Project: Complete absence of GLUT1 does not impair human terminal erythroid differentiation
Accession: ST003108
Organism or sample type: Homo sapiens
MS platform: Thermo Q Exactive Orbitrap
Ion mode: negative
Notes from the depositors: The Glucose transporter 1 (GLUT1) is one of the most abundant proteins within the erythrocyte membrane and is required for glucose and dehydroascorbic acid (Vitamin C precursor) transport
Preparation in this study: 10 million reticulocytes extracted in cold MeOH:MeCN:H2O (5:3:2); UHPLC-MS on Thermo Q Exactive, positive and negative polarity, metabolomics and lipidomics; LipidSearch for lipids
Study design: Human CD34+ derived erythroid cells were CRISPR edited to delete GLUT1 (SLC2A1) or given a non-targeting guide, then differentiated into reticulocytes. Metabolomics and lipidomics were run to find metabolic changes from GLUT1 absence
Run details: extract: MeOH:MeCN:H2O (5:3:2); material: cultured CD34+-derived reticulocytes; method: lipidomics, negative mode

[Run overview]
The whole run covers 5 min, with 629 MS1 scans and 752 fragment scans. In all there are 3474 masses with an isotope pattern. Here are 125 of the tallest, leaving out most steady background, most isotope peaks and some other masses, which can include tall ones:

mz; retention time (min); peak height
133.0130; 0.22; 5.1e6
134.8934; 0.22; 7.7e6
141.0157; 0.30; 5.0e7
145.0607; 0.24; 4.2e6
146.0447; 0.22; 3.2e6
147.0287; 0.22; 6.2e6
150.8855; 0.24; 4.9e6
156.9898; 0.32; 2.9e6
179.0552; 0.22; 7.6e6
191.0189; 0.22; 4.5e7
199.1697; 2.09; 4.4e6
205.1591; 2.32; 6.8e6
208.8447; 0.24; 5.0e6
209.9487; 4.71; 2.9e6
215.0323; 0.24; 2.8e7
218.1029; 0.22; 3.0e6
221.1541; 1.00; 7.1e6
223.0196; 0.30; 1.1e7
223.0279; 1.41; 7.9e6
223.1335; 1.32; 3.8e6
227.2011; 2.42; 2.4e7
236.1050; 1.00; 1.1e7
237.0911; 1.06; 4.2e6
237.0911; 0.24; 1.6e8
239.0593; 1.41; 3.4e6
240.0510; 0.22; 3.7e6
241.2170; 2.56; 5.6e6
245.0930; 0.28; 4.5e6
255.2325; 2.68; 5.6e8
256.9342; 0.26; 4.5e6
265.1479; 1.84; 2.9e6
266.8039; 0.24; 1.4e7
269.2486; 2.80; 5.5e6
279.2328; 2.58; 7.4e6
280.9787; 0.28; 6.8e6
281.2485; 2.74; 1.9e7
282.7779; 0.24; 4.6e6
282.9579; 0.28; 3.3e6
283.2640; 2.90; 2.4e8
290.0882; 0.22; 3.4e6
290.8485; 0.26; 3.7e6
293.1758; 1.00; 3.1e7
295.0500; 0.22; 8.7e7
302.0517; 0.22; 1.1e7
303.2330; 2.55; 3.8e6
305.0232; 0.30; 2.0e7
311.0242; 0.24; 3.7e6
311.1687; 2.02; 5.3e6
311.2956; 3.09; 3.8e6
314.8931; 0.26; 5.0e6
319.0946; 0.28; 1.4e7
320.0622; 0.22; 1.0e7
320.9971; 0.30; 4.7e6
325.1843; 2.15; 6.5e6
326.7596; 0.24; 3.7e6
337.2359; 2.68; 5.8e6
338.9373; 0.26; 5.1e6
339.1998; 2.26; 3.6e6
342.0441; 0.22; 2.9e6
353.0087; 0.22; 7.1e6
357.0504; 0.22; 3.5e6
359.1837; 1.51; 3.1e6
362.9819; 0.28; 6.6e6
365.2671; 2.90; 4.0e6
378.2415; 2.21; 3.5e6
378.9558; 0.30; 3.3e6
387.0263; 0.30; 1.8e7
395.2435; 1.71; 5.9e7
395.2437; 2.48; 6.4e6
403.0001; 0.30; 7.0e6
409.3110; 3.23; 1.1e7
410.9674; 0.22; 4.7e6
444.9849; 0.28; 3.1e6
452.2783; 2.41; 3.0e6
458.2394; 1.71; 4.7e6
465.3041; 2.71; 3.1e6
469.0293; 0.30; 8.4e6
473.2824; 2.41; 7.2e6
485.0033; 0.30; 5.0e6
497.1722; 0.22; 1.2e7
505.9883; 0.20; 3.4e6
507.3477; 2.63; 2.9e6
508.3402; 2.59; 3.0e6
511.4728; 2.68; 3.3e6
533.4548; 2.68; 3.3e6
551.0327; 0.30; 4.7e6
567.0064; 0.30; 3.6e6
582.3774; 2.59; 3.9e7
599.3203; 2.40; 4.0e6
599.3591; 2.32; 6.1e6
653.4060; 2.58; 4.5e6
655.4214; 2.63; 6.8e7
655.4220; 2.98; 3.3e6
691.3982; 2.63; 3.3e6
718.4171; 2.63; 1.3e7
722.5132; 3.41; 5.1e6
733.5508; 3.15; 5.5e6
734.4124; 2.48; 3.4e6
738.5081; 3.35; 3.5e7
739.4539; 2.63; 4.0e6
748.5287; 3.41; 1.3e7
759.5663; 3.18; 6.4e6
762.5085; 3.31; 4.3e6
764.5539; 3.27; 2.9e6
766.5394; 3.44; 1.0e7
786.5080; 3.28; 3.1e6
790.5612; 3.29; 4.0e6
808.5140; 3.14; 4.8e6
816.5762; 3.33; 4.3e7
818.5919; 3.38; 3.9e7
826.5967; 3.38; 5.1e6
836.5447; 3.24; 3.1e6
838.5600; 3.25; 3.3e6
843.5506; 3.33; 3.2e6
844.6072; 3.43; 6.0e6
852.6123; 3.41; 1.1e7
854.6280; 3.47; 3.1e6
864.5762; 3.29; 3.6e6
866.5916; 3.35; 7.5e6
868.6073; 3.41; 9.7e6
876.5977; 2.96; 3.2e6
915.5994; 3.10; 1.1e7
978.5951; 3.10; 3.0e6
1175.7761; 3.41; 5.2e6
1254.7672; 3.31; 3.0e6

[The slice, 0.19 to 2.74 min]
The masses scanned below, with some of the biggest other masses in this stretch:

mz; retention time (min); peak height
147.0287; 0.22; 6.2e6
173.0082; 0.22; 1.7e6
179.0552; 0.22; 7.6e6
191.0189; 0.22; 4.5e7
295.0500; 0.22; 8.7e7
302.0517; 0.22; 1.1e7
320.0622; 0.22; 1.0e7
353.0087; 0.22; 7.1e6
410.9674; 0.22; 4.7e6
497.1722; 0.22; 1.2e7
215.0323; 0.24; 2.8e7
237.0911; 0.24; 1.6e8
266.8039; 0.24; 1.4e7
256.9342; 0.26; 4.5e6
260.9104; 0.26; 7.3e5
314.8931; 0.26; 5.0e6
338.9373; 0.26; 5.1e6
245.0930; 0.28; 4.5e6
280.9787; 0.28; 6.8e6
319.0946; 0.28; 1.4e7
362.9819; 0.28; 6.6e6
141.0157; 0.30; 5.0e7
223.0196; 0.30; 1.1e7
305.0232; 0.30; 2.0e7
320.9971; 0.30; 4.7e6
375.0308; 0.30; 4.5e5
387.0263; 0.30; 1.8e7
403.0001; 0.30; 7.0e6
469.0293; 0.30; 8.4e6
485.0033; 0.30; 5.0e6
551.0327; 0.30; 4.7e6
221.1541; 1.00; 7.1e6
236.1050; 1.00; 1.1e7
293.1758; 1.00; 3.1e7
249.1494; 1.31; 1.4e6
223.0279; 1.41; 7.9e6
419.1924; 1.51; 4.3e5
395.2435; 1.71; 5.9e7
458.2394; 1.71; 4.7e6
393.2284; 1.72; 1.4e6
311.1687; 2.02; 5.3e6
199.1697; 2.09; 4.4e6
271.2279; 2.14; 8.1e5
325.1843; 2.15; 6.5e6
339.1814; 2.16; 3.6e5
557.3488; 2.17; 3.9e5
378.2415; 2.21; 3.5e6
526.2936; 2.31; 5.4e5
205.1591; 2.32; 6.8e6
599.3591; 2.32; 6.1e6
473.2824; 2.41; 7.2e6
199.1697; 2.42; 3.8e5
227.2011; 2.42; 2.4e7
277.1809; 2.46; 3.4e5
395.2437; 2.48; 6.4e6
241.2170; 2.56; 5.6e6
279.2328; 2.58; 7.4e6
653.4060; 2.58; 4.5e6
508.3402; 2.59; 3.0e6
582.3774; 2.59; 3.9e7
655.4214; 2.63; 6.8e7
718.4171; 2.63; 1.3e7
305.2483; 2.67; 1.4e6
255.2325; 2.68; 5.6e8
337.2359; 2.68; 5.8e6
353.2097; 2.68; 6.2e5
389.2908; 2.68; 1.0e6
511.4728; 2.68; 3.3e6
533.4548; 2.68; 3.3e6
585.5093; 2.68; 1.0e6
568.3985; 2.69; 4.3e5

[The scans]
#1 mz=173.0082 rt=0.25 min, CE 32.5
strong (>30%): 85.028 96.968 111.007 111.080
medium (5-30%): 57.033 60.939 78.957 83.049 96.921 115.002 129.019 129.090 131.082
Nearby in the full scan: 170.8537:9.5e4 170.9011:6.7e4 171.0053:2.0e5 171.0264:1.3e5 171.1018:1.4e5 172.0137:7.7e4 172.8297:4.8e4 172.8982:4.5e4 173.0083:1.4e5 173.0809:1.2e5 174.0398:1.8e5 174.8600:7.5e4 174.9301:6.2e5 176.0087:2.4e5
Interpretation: Formula: undetermined. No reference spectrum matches. The spectrum may be mixed.

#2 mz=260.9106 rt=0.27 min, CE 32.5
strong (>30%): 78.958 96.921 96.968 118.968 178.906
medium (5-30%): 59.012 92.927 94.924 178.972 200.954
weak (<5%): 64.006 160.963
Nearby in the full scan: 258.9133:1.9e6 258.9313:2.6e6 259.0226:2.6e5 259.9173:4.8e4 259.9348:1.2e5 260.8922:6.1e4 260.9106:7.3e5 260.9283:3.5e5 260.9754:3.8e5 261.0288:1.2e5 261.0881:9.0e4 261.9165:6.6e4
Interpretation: Likely inorganic or metal-containing ion. The spectrum may be mixed.

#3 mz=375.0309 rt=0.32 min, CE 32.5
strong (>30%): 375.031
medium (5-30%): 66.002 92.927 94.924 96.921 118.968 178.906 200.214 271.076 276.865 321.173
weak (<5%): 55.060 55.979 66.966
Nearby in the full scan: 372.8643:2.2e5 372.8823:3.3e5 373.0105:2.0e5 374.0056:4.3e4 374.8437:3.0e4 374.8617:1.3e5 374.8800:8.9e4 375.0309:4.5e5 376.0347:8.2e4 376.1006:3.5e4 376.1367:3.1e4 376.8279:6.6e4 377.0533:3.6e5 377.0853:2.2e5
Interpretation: Likely inorganic or metal-containing ion.

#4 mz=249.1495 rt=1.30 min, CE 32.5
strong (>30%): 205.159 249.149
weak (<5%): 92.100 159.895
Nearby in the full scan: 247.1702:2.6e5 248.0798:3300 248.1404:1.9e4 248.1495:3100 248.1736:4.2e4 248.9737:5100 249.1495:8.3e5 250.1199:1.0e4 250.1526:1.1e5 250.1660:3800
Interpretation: Composition C15H21O3-; not identified further.
Assigned peaks:
205.159: C14H21O- (CO2 lost)
249.149: C15H21O3- precursor
Ranked candidates for C15H22O3 [M-H]-:
3,5-Di-Tert-Butyl-4-Hydroxybenzoic Acid, CC(C)(C)c1cc(C(=O)O)cc(C(C)(C)C)c1O (0.07)
3,5-ditert-butyl-2-hydroxybenzoic acid, CC(C)(C)c1cc(C(=O)O)c(O)c(C(C)(C)C)c1 (0.03)
other (0.90)

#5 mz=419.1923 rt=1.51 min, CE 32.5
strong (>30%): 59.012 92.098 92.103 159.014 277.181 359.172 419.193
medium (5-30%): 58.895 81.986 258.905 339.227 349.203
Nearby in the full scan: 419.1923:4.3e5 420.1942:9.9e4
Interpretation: Formula candidates: C21H28FN4O2S-, score 0.72. If right, neutral C21H29FN4O2S, [M-H]-. Under C21H28FN4O2S-: fragments: 277.181 C15H22FN4-, 159.014 C4H4FN4S-. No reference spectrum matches.

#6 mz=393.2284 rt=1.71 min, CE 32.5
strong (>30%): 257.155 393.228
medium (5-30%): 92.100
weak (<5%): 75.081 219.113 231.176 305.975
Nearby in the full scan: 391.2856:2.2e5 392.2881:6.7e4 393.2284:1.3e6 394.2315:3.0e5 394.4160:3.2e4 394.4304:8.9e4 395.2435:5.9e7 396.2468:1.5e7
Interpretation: Likely formula C22H34O6 ([M-H]-, ion C22H33O6-).
Assigned peaks:
257.155: C17H21O2- (C5H12O4 lost)
393.228: C22H33O6- precursor
Ranked candidates for C22H34O6 [M-H]-:
CC(C)(C)c1cc(C=CC(=O)OCC(CO)(CO)CO)cc(C(C)(C)C)c1O (in silico) (0.22)
other (0.78)

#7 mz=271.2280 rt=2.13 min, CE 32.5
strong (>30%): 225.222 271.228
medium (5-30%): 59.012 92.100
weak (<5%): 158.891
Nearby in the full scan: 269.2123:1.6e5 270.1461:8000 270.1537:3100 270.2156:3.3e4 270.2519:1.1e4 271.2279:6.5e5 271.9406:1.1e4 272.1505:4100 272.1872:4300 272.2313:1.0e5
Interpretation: Composition C16H31O3-; not identified further. Likely class: Fatty Acyls.
Assigned peaks:
225.222: C15H29O- (CH2O2 lost)
271.228: C16H31O3- precursor

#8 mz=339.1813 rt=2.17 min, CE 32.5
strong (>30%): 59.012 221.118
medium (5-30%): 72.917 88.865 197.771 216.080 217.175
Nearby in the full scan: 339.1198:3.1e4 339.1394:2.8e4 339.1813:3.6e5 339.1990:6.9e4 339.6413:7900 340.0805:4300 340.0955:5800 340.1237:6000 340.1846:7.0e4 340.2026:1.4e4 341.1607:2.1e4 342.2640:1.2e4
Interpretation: Ion formula probably C18H27O6-.
Assigned peaks:
221.118: C13H17O3- (C5H10O3 lost)

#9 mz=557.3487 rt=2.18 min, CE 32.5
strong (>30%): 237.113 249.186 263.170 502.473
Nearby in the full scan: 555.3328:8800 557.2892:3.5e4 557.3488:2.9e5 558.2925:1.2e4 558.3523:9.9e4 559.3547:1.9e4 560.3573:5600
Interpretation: Composition C33H49O7-; not identified further.
Assigned peaks:
237.113: C13H17O4-
249.186: C16H25O2-

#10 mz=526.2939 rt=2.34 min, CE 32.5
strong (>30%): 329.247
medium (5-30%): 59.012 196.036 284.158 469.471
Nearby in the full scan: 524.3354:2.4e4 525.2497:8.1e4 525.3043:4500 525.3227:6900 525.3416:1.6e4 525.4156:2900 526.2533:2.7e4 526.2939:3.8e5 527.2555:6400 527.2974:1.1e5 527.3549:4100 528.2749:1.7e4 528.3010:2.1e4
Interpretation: Fragments are those of a lysophosphatidylethanolamine. Mass fits LPE 22:5, C27H46NO7P, as [M-H]-.
Assigned peaks:
196.036: C5H11NO5P-
329.247: C22H33O2- (C5H12NO5P lost)

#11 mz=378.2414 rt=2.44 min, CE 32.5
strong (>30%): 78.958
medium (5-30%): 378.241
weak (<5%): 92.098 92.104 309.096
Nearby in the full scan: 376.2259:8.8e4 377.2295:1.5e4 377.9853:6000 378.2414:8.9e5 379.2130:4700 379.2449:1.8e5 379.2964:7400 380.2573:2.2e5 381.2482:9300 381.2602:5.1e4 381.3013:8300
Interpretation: Ion formula probably C18H37NO5P-. Much of the strong signal is not assigned to this ion.

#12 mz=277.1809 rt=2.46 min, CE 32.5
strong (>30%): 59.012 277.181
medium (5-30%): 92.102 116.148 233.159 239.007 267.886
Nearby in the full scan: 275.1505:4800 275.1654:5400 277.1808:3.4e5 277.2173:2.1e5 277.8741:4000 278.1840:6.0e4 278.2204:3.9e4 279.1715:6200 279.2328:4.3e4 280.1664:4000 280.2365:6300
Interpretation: Ion formula probably C17H25O3-.

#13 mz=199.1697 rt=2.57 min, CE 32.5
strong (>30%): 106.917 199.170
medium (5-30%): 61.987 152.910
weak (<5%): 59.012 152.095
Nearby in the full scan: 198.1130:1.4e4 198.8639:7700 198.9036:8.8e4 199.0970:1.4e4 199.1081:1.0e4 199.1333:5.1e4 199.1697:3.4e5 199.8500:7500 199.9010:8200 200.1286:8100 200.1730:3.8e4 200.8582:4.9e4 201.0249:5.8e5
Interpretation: Ion formula probably C12H23O2-.

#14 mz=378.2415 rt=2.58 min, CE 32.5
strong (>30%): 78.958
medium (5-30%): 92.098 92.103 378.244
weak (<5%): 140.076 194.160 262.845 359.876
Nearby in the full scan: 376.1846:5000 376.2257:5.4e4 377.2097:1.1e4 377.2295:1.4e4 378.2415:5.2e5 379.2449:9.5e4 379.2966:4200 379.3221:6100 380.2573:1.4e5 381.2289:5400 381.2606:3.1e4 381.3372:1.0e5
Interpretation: Ion formula probably C18H37NO5P-. Much of the strong signal is not assigned to this ion.

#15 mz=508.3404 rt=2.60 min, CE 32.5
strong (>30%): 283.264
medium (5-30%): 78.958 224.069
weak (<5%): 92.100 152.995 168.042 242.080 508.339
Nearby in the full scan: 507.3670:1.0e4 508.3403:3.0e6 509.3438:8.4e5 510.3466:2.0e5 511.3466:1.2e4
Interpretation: Composition C25H51NO7P-; not identified further. Likely class: Glycerophospholipids.
Assigned peaks:
224.069: C7H15NO5P-
283.264: C18H35O2-
508.339: C25H51NO7P- precursor

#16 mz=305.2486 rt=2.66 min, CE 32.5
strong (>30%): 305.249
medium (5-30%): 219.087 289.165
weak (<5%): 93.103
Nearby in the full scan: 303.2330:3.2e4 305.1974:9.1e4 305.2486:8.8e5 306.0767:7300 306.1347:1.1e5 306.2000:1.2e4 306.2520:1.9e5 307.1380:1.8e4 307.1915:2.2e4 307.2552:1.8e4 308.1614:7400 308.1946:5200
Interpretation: Ion formula probably C20H33O2-.

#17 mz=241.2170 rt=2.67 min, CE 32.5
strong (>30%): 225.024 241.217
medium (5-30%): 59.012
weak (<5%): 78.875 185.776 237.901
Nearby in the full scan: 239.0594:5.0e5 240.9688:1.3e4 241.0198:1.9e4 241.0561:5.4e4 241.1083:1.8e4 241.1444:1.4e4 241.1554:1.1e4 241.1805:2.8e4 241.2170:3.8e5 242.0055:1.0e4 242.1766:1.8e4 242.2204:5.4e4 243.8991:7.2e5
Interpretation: Ion formula probably C15H29O2-.

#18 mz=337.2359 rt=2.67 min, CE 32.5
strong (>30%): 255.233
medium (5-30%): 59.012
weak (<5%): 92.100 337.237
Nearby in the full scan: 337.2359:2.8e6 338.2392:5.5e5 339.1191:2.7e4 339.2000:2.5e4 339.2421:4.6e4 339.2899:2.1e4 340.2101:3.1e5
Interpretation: Ion formula probably C20H33O4-.
Assigned peaks:
255.233: C16H31O2- (C4H2O2 lost)
337.237: C20H33O4- precursor

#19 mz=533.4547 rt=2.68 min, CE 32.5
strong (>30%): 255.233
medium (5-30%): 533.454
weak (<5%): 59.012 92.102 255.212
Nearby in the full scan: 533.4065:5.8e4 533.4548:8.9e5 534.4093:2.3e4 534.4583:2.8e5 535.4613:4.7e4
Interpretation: Likely formula C32H64O4 ([M+Na-2H]-, ion C32H62NaO4-). This ion alone may not settle the call.
Assigned peaks:
255.233: C16H31O2-
533.454: C32H62NaO4- precursor

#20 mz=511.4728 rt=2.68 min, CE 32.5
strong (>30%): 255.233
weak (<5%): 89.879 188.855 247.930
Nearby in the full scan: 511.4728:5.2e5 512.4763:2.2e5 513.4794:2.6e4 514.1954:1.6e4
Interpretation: Appears at about the same time as scan 19, and the two masses fit one molecule, C32H64O4, as [M+Na-2H]- there and [M-H]- here. The ion is then C32H63O4-.
Assigned peaks:
255.233: C16H31O2-

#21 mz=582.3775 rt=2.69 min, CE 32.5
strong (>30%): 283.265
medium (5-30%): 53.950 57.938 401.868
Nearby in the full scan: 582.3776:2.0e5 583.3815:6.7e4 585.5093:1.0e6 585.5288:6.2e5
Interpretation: Composition C28H57NO9P-; not identified further. This scan alone may not settle the call.

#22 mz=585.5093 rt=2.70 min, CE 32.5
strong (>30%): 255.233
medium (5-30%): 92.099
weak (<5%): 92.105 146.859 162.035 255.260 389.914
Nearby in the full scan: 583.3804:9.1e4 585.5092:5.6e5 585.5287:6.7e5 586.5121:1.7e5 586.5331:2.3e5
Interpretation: Ion formula probably C35H69O6-. The spectrum may be mixed.
Assigned peaks:
255.233: C16H31O2-

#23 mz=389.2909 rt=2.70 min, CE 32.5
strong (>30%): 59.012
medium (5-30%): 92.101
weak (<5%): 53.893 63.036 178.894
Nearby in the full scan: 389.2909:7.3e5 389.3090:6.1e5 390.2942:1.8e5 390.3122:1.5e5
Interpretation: Ion formula probably C21H41O6-. This scan alone may not settle the call. Much of the strong signal is not assigned to this ion.

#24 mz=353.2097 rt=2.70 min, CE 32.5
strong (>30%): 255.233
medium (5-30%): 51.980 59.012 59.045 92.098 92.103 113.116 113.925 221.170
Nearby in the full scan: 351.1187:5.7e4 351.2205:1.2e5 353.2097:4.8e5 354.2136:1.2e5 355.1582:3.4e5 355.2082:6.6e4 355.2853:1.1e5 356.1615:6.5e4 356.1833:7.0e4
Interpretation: Precursor loses H3PO4 to 255.233. Formula candidates: C16H34O6P-, score 0.25. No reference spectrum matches.

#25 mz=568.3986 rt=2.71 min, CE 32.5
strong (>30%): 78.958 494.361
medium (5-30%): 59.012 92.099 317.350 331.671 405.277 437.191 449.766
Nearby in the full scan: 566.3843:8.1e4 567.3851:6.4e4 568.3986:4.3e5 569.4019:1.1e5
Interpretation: Composition C28H59NO8P-; not identified further. This scan alone may not settle the call. Much of the strong signal is not assigned to this ion.

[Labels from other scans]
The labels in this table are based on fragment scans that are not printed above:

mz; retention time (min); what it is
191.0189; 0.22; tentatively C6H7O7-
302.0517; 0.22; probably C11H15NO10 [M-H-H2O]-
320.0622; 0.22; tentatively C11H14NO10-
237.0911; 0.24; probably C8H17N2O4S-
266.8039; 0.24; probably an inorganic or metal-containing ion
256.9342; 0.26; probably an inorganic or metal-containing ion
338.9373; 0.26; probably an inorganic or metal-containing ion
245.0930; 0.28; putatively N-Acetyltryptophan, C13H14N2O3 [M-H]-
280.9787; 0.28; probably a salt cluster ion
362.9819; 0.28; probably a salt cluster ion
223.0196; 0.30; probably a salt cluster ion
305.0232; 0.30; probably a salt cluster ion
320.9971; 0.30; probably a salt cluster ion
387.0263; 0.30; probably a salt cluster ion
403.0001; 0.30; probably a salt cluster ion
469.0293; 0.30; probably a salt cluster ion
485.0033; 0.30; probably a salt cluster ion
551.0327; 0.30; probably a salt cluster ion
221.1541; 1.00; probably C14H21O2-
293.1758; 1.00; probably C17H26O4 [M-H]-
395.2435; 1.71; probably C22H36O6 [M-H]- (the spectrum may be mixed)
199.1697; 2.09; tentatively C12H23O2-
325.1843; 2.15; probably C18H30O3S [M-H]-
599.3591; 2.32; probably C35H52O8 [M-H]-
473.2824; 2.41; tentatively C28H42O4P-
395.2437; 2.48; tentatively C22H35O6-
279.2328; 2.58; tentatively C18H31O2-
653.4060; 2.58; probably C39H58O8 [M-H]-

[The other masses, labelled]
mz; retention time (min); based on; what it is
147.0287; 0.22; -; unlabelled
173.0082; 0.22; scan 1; unlabelled
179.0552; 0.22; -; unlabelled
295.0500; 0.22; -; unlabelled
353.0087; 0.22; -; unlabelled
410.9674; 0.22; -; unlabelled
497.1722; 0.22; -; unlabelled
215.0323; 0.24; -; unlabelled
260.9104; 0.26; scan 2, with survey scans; probably an isotope peak of 258.9132
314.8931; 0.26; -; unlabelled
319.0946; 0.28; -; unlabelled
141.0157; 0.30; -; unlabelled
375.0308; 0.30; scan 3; probably an inorganic or metal-containing ion
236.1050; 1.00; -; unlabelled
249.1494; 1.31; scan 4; C15H21O3-
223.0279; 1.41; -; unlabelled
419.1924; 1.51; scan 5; unlabelled
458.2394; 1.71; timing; probably [M+NO3]- of the molecule that gives 395.2435 (C22H36O6)
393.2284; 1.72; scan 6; probably C22H34O6 [M-H]-
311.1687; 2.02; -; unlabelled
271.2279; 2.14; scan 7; C16H31O3-
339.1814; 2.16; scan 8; tentatively C18H27O6-
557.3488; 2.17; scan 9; C33H49O7-
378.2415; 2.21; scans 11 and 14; tentatively C18H37NO5P- (the spectrum may be mixed)
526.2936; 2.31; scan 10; LPE 22:5, C27H46NO7P [M-H]-
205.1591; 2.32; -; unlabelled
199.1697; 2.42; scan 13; tentatively C12H23O2-
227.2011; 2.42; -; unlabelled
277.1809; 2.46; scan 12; tentatively C17H25O3-
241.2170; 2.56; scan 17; tentatively C15H29O2-
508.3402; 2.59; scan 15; C25H51NO7P-
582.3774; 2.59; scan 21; probably C28H57NO9P-
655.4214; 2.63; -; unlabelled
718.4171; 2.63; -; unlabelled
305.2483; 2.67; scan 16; tentatively C20H33O2-
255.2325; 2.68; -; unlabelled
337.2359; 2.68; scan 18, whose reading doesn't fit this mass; unlabelled
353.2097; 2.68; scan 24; unlabelled
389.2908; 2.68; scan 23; tentatively C21H41O6- (the spectrum may be mixed)
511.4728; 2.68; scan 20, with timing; probably [M-H]- of the molecule that gives 533.4548 (C32H64O4)
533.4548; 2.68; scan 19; probably C32H64O4 [M+Na-2H]-
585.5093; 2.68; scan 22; tentatively C35H69O6- (the spectrum may be mixed)
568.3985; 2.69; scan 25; probably C28H59NO8P- (the spectrum may be mixed)

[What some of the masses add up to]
- At 1.71 min, 2 masses probably come from one molecule, C22H36O6: 395.2435 [M-H]- and 458.2394 [M+NO3]-.
- At 2.68 min, 2 masses probably come from one molecule, C32H64O4: 533.4548 [M+Na-2H]- and 511.4728 [M-H]-.